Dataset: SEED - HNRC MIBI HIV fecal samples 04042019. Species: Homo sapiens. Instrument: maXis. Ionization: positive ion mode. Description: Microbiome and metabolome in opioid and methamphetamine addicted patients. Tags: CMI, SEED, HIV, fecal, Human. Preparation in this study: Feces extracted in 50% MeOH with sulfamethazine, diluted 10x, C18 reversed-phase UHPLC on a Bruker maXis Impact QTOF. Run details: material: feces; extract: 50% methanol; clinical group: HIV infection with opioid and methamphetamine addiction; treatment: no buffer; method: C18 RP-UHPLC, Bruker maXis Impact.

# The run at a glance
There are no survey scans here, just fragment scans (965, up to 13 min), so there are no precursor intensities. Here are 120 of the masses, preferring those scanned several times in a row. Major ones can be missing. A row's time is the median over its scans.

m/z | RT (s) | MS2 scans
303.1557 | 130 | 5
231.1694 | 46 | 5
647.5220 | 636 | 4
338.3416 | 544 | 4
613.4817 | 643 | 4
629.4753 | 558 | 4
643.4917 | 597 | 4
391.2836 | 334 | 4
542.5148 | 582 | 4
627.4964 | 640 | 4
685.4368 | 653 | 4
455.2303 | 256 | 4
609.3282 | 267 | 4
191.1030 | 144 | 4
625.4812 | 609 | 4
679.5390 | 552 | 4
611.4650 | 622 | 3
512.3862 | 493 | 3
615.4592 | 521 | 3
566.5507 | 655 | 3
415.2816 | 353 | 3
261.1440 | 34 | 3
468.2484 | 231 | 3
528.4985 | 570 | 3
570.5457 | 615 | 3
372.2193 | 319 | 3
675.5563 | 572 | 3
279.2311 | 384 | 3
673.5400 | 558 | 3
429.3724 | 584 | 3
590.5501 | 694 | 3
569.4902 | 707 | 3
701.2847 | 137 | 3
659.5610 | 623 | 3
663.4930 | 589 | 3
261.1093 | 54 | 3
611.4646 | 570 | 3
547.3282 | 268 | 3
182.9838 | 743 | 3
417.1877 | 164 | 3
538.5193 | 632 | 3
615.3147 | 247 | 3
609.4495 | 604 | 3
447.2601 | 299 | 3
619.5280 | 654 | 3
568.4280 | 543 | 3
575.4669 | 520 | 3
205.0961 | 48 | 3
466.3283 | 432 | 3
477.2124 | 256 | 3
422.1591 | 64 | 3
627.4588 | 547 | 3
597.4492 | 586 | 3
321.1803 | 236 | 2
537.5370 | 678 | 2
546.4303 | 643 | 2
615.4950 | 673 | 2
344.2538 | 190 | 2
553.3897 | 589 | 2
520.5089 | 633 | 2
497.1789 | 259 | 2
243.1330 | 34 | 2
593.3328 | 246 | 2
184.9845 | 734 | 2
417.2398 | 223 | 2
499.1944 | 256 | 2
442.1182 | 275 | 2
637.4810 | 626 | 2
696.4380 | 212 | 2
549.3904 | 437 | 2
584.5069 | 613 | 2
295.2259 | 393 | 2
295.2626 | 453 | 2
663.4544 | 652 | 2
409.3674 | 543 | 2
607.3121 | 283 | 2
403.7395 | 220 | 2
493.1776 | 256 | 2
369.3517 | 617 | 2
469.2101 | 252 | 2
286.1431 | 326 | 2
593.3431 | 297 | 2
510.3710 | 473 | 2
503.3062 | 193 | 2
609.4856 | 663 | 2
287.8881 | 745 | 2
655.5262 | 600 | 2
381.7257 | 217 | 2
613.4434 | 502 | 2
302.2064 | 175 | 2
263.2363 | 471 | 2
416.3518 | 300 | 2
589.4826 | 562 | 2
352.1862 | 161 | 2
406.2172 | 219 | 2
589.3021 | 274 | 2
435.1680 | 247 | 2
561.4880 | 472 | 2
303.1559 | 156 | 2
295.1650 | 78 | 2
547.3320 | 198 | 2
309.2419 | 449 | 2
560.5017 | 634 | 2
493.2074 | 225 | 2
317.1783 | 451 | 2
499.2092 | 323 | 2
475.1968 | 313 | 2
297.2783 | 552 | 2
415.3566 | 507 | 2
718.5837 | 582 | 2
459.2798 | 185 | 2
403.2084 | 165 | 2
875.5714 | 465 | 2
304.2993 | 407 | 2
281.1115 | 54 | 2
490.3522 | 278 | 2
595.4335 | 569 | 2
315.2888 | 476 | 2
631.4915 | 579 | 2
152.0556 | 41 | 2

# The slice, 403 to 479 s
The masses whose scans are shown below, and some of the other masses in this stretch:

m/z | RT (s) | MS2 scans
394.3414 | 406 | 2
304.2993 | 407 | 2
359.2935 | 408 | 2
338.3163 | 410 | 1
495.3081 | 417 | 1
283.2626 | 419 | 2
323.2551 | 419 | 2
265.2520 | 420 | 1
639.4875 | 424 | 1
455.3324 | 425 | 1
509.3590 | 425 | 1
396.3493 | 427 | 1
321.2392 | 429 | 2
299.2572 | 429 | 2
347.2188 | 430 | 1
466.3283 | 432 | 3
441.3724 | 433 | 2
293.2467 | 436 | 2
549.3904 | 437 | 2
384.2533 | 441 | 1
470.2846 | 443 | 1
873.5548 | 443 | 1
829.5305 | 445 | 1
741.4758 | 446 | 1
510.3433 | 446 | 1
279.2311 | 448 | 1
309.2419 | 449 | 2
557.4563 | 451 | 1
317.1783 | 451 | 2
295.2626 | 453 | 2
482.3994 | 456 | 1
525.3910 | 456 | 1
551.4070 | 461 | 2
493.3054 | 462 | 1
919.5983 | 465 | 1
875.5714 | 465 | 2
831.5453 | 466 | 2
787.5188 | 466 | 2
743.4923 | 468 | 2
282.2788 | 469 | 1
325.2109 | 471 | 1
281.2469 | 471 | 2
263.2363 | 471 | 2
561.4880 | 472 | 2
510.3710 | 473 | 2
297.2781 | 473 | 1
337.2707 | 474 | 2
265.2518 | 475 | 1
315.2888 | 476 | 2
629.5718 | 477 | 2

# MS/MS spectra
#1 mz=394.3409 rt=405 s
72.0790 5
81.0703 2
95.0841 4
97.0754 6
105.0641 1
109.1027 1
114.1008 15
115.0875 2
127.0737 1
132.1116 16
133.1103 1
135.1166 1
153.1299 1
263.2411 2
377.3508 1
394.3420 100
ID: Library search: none. Formula candidates: C23H44N3O2+ 0.27. Low-mass fragments fit 135.1166 C10H15+, 132.1116 C5H14N3O+, 114.1008 C5H12N3+, 105.0641 C3H9N2O2+, 97.0754 C5H9N2+, 95.0841 C7H11+.

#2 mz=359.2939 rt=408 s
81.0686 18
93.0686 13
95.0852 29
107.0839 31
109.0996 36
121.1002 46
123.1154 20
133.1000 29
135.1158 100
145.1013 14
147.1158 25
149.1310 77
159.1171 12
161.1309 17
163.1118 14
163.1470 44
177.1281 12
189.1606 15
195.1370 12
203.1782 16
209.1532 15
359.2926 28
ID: Composition C24H39O2+; not identified further.
Peak formulas, by exact mass:
359.2926 C24H39O2+ precursor
203.1782 C15H23+
195.1370 C12H19O2+
163.1470 C12H19+
161.1309 C12H17+
149.1310 C11H17+
147.1158 C11H15+
135.1158 C10H15+
133.1000 C10H13+
123.1154 C9H15+
121.1002 C9H13+
109.0996 C8H13+
107.0839 C8H11+
95.0852 C7H11+
93.0686 C7H9+
81.0686 C6H9+

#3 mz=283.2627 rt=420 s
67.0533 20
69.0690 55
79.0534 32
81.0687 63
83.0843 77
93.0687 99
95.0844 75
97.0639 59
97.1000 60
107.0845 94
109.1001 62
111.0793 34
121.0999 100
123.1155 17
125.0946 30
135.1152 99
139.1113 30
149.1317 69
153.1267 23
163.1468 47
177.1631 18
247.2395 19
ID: Composition C18H35O2+; not identified further.
Peak formulas, by exact mass:
247.2395 C18H31+
153.1267 C10H17O+
149.1317 C11H17+
139.1113 C9H15O+
135.1152 C10H15+
125.0946 C8H13O+
123.1155 C9H15+
121.0999 C9H13+
111.0793 C7H11O+
109.1001 C8H13+
107.0845 C8H11+
97.1000 C7H13+
97.0639 C6H9O+
95.0844 C7H11+
93.0687 C7H9+
83.0843 C6H11+
81.0687 C6H9+
79.0534 C6H7+
69.0690 C5H9+
67.0533 C5H7+

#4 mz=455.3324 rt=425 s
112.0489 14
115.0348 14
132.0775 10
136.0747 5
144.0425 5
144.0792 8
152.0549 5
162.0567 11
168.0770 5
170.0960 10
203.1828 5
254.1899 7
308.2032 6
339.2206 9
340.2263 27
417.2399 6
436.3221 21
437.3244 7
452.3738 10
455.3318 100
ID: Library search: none. Formula: undetermined. Low-mass fragments fit 170.0960 C12H12N+, 144.0792 C10H10N+, 136.0747 C8H10NO+, 112.0489 C4H6N3O+. Often a marker: 136.0747 (tyrosine immonium); isomers are possible.

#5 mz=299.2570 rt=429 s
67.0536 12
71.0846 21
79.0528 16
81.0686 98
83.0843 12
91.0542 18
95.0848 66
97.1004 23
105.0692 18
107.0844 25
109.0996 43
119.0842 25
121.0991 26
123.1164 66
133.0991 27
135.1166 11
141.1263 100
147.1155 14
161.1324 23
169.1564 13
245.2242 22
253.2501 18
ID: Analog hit: 8-hydroxy-8-(3-octyloxiran-2-yl)octanoic acid | CCCCCCCCC1OC1C(O)CCCCCCC(=O)O | [M+H]+ | delta -15.9949 | -O. Ion C18H35O3+, neutral C18H34O3. The link is tentative.
Peak formulas, by exact mass:
245.2242 C18H29+
169.1564 C11H21O+
147.1155 C11H15+
141.1263 C9H17O+
135.1166 C10H15+
133.0991 C10H13+
123.1164 C9H15+
119.0842 C9H11+
109.0996 C8H13+
107.0844 C8H11+
105.0692 C8H9+
97.1004 C7H13+
95.0848 C7H11+
91.0542 C7H7+
83.0843 C6H11+
81.0686 C6H9+
79.0528 C6H7+

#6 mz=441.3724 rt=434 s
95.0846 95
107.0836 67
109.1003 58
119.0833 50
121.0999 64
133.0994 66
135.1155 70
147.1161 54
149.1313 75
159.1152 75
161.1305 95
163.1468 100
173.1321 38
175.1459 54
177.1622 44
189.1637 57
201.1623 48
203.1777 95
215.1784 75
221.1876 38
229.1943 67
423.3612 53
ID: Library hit: Soyaspongenol C; C30H48O2; [M+H]+; CC1(C)C=CC2(C)CCC3(C)C(=CCC4C5(C)CCC(O)C(C)(CO)C5CCC43C)C2C1. A positional isomer or stereoisomer could give the same spectrum.
Peak formulas, by exact mass:
229.1943 C17H25+
221.1876 C15H25O+
215.1784 C16H23+
203.1777 C15H23+
201.1623 C15H21+
177.1622 C13H21+
175.1459 C13H19+
163.1468 C12H19+
161.1305 C12H17+
159.1152 C12H15+
149.1313 C11H17+
147.1161 C11H15+
135.1155 C10H15+
133.0994 C10H13+
121.0999 C9H13+
109.1003 C8H13+
95.0846 C7H11+

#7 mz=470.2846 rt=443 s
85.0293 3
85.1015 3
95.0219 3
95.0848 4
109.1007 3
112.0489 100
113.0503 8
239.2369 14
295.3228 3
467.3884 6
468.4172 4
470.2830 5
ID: Ion formula probably C23H40N3O7+.
Ranked candidates for C23H39N3O7 [M+H]+:
CCCCCCCCCCCCCOC(=O)Nc1ccn(C2OC(CO)C(O)C2O)c(=O)n1: 40%
something else: 60%
Peak formulas, by exact mass:
470.2830 C23H40N3O7+ precursor
112.0489 C4H6N3O+
95.0848 C7H11+

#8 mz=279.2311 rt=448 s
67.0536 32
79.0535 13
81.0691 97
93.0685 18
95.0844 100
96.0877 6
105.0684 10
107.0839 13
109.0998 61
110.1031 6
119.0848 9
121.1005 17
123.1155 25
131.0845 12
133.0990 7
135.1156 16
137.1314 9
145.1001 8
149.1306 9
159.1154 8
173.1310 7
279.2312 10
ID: [M+H]+ of FA 18:3, C18H30O2; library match, given at the level the spectrum supports. Class: fatty acid.
Peak formulas, by exact mass:
279.2312 C18H31O2+ precursor
149.1306 C11H17+
145.1001 C11H13+
137.1314 C10H17+
135.1156 C10H15+
133.0990 C10H13+
131.0845 C10H11+
123.1155 C9H15+
121.1005 C9H13+
119.0848 C9H11+
109.0998 C8H13+
107.0839 C8H11+
105.0684 C8H9+
95.0844 C7H11+
93.0685 C7H9+
81.0691 C6H9+
79.0535 C6H7+
67.0536 C5H7+

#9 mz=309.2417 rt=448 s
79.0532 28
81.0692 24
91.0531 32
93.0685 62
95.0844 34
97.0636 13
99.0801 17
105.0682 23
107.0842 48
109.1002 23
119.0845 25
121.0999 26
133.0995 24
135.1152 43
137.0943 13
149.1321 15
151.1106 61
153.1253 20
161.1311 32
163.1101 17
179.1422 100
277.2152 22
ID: Probably FA 18:3;O methyl ester, C19H32O3, as [M+H]+.
Peak formulas, by exact mass:
277.2152 C18H29O2+
179.1422 C12H19O+
163.1101 C11H15O+
161.1311 C12H17+
153.1253 C10H17O+
151.1106 C10H15O+
149.1321 C11H17+
137.0943 C9H13O+
135.1152 C10H15+
133.0995 C10H13+
121.0999 C9H13+
119.0845 C9H11+
109.1002 C8H13+
107.0842 C8H11+
105.0682 C8H9+
99.0801 C6H11O+
97.0636 C6H9O+
95.0844 C7H11+
93.0685 C7H9+
91.0531 C7H7+
81.0692 C6H9+
79.0532 C6H7+

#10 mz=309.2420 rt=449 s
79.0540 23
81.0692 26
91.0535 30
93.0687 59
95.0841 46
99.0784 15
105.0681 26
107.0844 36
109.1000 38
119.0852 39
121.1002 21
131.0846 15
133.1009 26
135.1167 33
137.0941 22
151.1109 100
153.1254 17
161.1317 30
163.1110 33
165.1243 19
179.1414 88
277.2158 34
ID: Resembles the [M+H]+ spectrum of FA 18:3;O (m/z 295.2268); the precursor differs by +CH2. Likely C19H32O3, observed as [M+H]+. The formula is firmer than the structure.
Peak formulas, by exact mass:
179.1414 C12H19O+
163.1110 C11H15O+
161.1317 C12H17+
153.1254 C10H17O+
151.1109 C10H15O+
137.0941 C9H13O+
133.1009 C10H13+
131.0846 C10H11+
121.1002 C9H13+
119.0852 C9H11+
109.1000 C8H13+
107.0844 C8H11+
105.0681 C8H9+
95.0841 C7H11+
93.0687 C7H9+
91.0535 C7H7+
81.0692 C6H9+
79.0540 C6H7+

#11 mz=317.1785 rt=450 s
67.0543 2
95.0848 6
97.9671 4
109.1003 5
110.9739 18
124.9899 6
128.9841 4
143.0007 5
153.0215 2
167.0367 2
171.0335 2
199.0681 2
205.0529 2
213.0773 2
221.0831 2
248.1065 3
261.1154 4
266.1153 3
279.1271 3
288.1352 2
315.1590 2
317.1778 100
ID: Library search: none. Formula: undetermined. Mass differences fit C4H8 to 261.1154. Low-mass fragments fit 109.1003 C8H13+, 95.0848 C7H11+, 67.0543 C5H7+.

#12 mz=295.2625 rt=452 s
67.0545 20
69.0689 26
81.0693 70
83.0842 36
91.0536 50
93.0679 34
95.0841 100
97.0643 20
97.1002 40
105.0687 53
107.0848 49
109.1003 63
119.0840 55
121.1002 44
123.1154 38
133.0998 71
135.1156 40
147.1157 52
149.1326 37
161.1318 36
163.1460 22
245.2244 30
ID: Likely formula C19H34O2 ([M+H]+, ion C19H35O2+).
Peak formulas, by exact mass:
245.2244 C18H29+
163.1460 C12H19+
161.1318 C12H17+
147.1157 C11H15+
135.1156 C10H15+
133.0998 C10H13+
123.1154 C9H15+
121.1002 C9H13+
119.0840 C9H11+
109.1003 C8H13+
107.0848 C8H11+
105.0687 C8H9+
97.1002 C7H13+
97.0643 C6H9O+
95.0841 C7H11+
91.0536 C7H7+
83.0842 C6H11+
81.0693 C6H9+
69.0689 C5H9+
67.0545 C5H7+

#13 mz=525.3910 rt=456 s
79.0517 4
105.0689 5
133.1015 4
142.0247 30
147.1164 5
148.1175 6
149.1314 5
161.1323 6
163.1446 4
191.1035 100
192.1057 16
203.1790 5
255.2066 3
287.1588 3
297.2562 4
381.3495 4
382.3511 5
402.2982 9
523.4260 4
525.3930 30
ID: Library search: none. Formula: undetermined. Low-mass fragments fit 149.1314 C11H17+, 147.1164 C11H15+.

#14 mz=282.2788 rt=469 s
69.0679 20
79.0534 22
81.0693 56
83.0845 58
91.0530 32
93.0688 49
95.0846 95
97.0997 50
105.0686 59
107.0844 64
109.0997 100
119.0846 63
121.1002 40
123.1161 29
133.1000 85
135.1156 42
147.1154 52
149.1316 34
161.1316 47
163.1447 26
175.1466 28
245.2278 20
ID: Composition C18H36NO+; not identified further.
Peak formulas, by exact mass:
149.1316 C11H17+
147.1154 C11H15+
135.1156 C10H15+
133.1000 C10H13+
123.1161 C9H15+
121.1002 C9H13+
119.0846 C9H11+
109.0997 C8H13+
107.0844 C8H11+
105.0686 C8H9+
97.0997 C7H13+
95.0846 C7H11+
93.0688 C7H9+
91.0530 C7H7+
83.0845 C6H11+
81.0693 C6H9+
79.0534 C6H7+

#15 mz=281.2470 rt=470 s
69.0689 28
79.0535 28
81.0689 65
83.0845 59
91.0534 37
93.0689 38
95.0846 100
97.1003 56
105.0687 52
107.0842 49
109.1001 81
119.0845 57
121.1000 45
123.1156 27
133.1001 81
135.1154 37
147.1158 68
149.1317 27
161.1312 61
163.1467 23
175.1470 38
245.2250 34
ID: Composition C18H33O2+; not identified further. Class: Fatty Acyls.
Peak formulas, by exact mass:
245.2250 C18H29+
163.1467 C12H19+
149.1317 C11H17+
147.1158 C11H15+
135.1154 C10H15+
133.1001 C10H13+
123.1156 C9H15+
121.1000 C9H13+
119.0845 C9H11+
109.1001 C8H13+
107.0842 C8H11+
105.0687 C8H9+
97.1003 C7H13+
95.0846 C7H11+
93.0689 C7H9+
91.0534 C7H7+
83.0845 C6H11+
81.0689 C6H9+
79.0535 C6H7+
69.0689 C5H9+

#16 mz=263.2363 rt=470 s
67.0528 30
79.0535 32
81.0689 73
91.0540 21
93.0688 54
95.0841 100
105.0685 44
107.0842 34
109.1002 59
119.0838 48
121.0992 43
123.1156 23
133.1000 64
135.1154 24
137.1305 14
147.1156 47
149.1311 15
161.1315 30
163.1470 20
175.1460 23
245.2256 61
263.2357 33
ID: Composition C18H31O+; not identified further. Class: Fatty Acyls.
Peak formulas, by exact mass:
263.2357 C18H31O+ precursor
245.2256 C18H29+
175.1460 C13H19+
163.1470 C12H19+
161.1315 C12H17+
149.1311 C11H17+
147.1156 C11H15+
137.1305 C10H17+
135.1154 C10H15+
133.1000 C10H13+
123.1156 C9H15+
121.0992 C9H13+
119.0838 C9H11+
109.1002 C8H13+
107.0842 C8H11+
105.0685 C8H9+
95.0841 C7H11+
93.0688 C7H9+
91.0540 C7H7+
81.0689 C6H9+
79.0535 C6H7+
67.0528 C5H7+

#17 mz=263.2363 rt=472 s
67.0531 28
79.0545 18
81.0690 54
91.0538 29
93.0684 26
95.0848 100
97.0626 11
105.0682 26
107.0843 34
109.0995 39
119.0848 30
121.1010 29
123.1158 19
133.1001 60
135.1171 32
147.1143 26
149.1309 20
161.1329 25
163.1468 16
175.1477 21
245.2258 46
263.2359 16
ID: Composition C18H31O+; not identified further. Class: Fatty Acyls. Possibly formed in the source.
Peak formulas, by exact mass:
263.2359 C18H31O+ precursor
245.2258 C18H29+
175.1477 C13H19+
163.1468 C12H19+
149.1309 C11H17+
133.1001 C10H13+
123.1158 C9H15+
121.1010 C9H13+
119.0848 C9H11+
109.0995 C8H13+
107.0843 C8H11+
105.0682 C8H9+
95.0848 C7H11+
93.0684 C7H9+
91.0538 C7H7+
81.0690 C6H9+
79.0545 C6H7+
67.0531 C5H7+

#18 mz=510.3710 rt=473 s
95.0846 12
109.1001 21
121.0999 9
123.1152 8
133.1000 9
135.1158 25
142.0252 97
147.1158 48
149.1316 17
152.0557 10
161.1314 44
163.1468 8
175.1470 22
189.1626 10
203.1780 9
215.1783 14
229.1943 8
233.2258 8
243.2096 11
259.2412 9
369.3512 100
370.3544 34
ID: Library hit: CC(C)CCCC(C)C1CCC2C3CC=C4CC(OP(=O)(O)OCCN)CCC4(C)C3CCC12C; C29H52NO4P; [M+H]+. Regioisomers cannot be ruled out by MS2.
Peak formulas, by exact mass:
259.2412 C19H31+
243.2096 C18H27+
233.2258 C17H29+
229.1943 C17H25+
215.1783 C16H23+
203.1780 C15H23+
189.1626 C14H21+
175.1470 C13H19+
163.1468 C12H19+
161.1314 C12H17+
149.1316 C11H17+
147.1158 C11H15+
142.0252 C2H9NO4P+
135.1158 C10H15+
133.1000 C10H13+
123.1152 C9H15+
121.0999 C9H13+
109.1001 C8H13+
95.0846 C7H11+

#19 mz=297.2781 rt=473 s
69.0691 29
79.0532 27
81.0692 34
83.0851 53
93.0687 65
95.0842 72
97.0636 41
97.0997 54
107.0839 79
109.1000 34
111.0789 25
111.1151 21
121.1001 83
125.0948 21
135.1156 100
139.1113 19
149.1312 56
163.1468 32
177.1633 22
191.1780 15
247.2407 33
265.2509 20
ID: Composition C19H37O2+; not identified further. Class: Fatty Acyls.
Peak formulas, by exact mass:
265.2509 C18H33O+
247.2407 C18H31+
163.1468 C12H19+
149.1312 C11H17+
139.1113 C9H15O+
135.1156 C10H15+
125.0948 C8H13O+
121.1001 C9H13+
111.1151 C8H15+
111.0789 C7H11O+
109.1000 C8H13+
107.0839 C8H11+
97.0997 C7H13+
97.0636 C6H9O+
95.0842 C7H11+
93.0687 C7H9+
83.0851 C6H11+
81.0692 C6H9+
79.0532 C6H7+
69.0691 C5H9+

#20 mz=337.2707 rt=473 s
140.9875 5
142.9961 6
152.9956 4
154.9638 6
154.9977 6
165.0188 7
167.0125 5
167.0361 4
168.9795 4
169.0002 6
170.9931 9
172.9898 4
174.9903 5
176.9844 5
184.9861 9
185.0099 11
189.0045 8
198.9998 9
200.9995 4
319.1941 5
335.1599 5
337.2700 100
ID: Composition C19H38NaO3+; not identified further. This ion alone may not settle the call.

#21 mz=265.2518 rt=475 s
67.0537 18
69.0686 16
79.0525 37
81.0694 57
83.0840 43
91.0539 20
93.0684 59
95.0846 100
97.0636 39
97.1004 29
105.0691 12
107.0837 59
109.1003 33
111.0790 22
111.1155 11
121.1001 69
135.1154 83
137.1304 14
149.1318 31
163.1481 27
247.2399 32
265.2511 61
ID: Composition C18H33O+; not identified further.
Peak formulas, by exact mass:
265.2511 C18H33O+ precursor
247.2399 C18H31+
149.1318 C11H17+
137.1304 C10H17+
135.1154 C10H15+
121.1001 C9H13+
111.1155 C8H15+
111.0790 C7H11O+
109.1003 C8H13+
107.0837 C8H11+
105.0691 C8H9+
97.1004 C7H13+
97.0636 C6H9O+
95.0846 C7H11+
93.0684 C7H9+
91.0539 C7H7+
83.0840 C6H11+
81.0694 C6H9+
69.0686 C5H9+
67.0537 C5H7+

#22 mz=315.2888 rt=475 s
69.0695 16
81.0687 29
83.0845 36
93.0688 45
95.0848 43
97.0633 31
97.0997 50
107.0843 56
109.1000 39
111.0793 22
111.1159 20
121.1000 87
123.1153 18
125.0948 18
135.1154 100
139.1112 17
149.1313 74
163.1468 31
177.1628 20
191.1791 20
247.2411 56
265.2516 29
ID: Likely formula C19H38O3 ([M+H]+, ion C19H39O3+). Class: Fatty Acyls.
Peak formulas, by exact mass:
265.2516 C18H33O+
247.2411 C18H31+
163.1468 C12H19+
149.1313 C11H17+
139.1112 C9H15O+
135.1154 C10H15+
125.0948 C8H13O+
123.1153 C9H15+
121.1000 C9H13+
111.1159 C8H15+
111.0793 C7H11O+
109.1000 C8H13+
107.0843 C8H11+
97.0997 C7H13+
97.0633 C6H9O+
95.0848 C7H11+
93.0688 C7H9+
83.0845 C6H11+
81.0687 C6H9+
69.0695 C5H9+

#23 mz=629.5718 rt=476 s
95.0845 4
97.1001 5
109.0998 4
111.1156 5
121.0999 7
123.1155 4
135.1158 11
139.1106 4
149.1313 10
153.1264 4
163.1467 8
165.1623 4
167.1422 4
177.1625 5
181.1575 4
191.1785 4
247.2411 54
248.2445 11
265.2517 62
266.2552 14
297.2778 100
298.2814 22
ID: Composition C38H77O6+; not identified further.
Peak formulas, by exact mass:
297.2778 C19H37O2+
265.2517 C18H33O+
247.2411 C18H31+
177.1625 C13H21+
167.1422 C11H19O+
163.1467 C12H19+
153.1264 C10H17O+
149.1313 C11H17+
139.1106 C9H15O+
135.1158 C10H15+
121.0999 C9H13+
111.1156 C8H15+
109.0998 C8H13+
97.1001 C7H13+

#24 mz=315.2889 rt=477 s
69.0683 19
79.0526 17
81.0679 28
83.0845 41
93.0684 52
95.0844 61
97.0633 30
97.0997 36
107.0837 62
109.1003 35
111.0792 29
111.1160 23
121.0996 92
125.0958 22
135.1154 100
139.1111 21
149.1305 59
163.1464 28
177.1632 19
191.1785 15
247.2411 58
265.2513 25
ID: Likely formula C19H38O3 ([M+H]+, ion C19H39O3+). Class: Fatty Acyls.
Peak formulas, by exact mass:
265.2513 C18H33O+
247.2411 C18H31+
163.1464 C12H19+
149.1305 C11H17+
139.1111 C9H15O+
135.1154 C10H15+
125.0958 C8H13O+
121.0996 C9H13+
111.1160 C8H15+
111.0792 C7H11O+
109.1003 C8H13+
107.0837 C8H11+
97.0997 C7H13+
97.0633 C6H9O+
95.0844 C7H11+
93.0684 C7H9+
83.0845 C6H11+
79.0526 C6H7+
69.0683 C5H9+

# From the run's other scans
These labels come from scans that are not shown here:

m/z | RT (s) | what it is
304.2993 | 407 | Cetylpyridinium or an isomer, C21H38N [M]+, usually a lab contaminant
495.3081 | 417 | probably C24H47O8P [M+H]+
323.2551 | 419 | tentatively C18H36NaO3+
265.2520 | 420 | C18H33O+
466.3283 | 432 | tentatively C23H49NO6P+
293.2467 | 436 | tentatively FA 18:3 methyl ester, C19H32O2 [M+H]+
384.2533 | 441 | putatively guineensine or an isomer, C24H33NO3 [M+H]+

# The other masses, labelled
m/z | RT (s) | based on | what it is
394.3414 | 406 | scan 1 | not assigned
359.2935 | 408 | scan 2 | C24H39O2+
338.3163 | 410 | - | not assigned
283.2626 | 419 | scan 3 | C18H35O2+
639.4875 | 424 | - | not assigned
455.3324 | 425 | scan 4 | not assigned
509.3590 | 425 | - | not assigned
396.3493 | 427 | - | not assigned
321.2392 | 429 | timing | probably [M+Na]+ of the molecule that gives 299.2572 (C18H34O3)
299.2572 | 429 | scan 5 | probably C18H34O3 [M+H]+
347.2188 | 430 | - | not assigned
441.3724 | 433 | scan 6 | putatively Soyaspongenol C, C30H48O2 [M+H]+
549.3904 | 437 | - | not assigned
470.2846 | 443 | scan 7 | tentatively C23H40N3O7+
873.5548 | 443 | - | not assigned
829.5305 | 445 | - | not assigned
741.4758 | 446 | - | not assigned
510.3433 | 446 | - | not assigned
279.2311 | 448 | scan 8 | putatively FA 18:3, C18H30O2 [M+H]+
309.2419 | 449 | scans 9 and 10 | likely FA 18:3;O methyl ester, C19H32O3 [M+H]+
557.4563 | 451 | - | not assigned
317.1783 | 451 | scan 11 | not assigned
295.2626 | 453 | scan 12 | probably C19H34O2 [M+H]+
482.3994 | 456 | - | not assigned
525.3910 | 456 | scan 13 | not assigned
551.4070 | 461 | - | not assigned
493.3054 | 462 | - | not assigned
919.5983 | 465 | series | probably an ethoxylated polymer, in a series 44.026 Da apart in neutral mass
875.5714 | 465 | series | probably an ethoxylated polymer, in a series 44.026 Da apart in neutral mass
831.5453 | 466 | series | probably an ethoxylated polymer, in a series 44.026 Da apart in neutral mass
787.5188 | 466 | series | probably an ethoxylated polymer, in a series 44.026 Da apart in neutral mass
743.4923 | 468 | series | probably an ethoxylated polymer, in a series 44.026 Da apart in neutral mass
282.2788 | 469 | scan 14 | C18H36NO+
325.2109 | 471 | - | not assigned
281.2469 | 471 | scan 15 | C18H33O2+
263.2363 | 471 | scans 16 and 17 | C18H31O+
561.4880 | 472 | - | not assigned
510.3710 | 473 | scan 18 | putatively CC(C)CCCC(C)C1CCC2C3CC=C4CC(OP(=O)(O)OCCN)CCC4(C)C3CCC12C, C29H52NO4P [M+H]+
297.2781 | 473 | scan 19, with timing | probably [M+H-H2O]+ of the molecule that gives 315.2888 (C19H38O3)
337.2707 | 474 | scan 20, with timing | probably [M+Na]+ of the molecule that gives 315.2888 (C19H38O3)
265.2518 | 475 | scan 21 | C18H33O+
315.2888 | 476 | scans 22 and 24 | probably C19H38O3 [M+H]+
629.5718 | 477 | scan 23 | C38H77O6+

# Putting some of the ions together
- At 429 s, 2 masses probably come from one molecule, C18H34O3: 299.2572 [M+H]+ and 321.2392 [M+Na]+.
- At 476 s, 3 masses probably come from one molecule, C19H38O3: 315.2888 [M+H]+, 337.2707 [M+Na]+ and 297.2781 [M+H-H2O]+.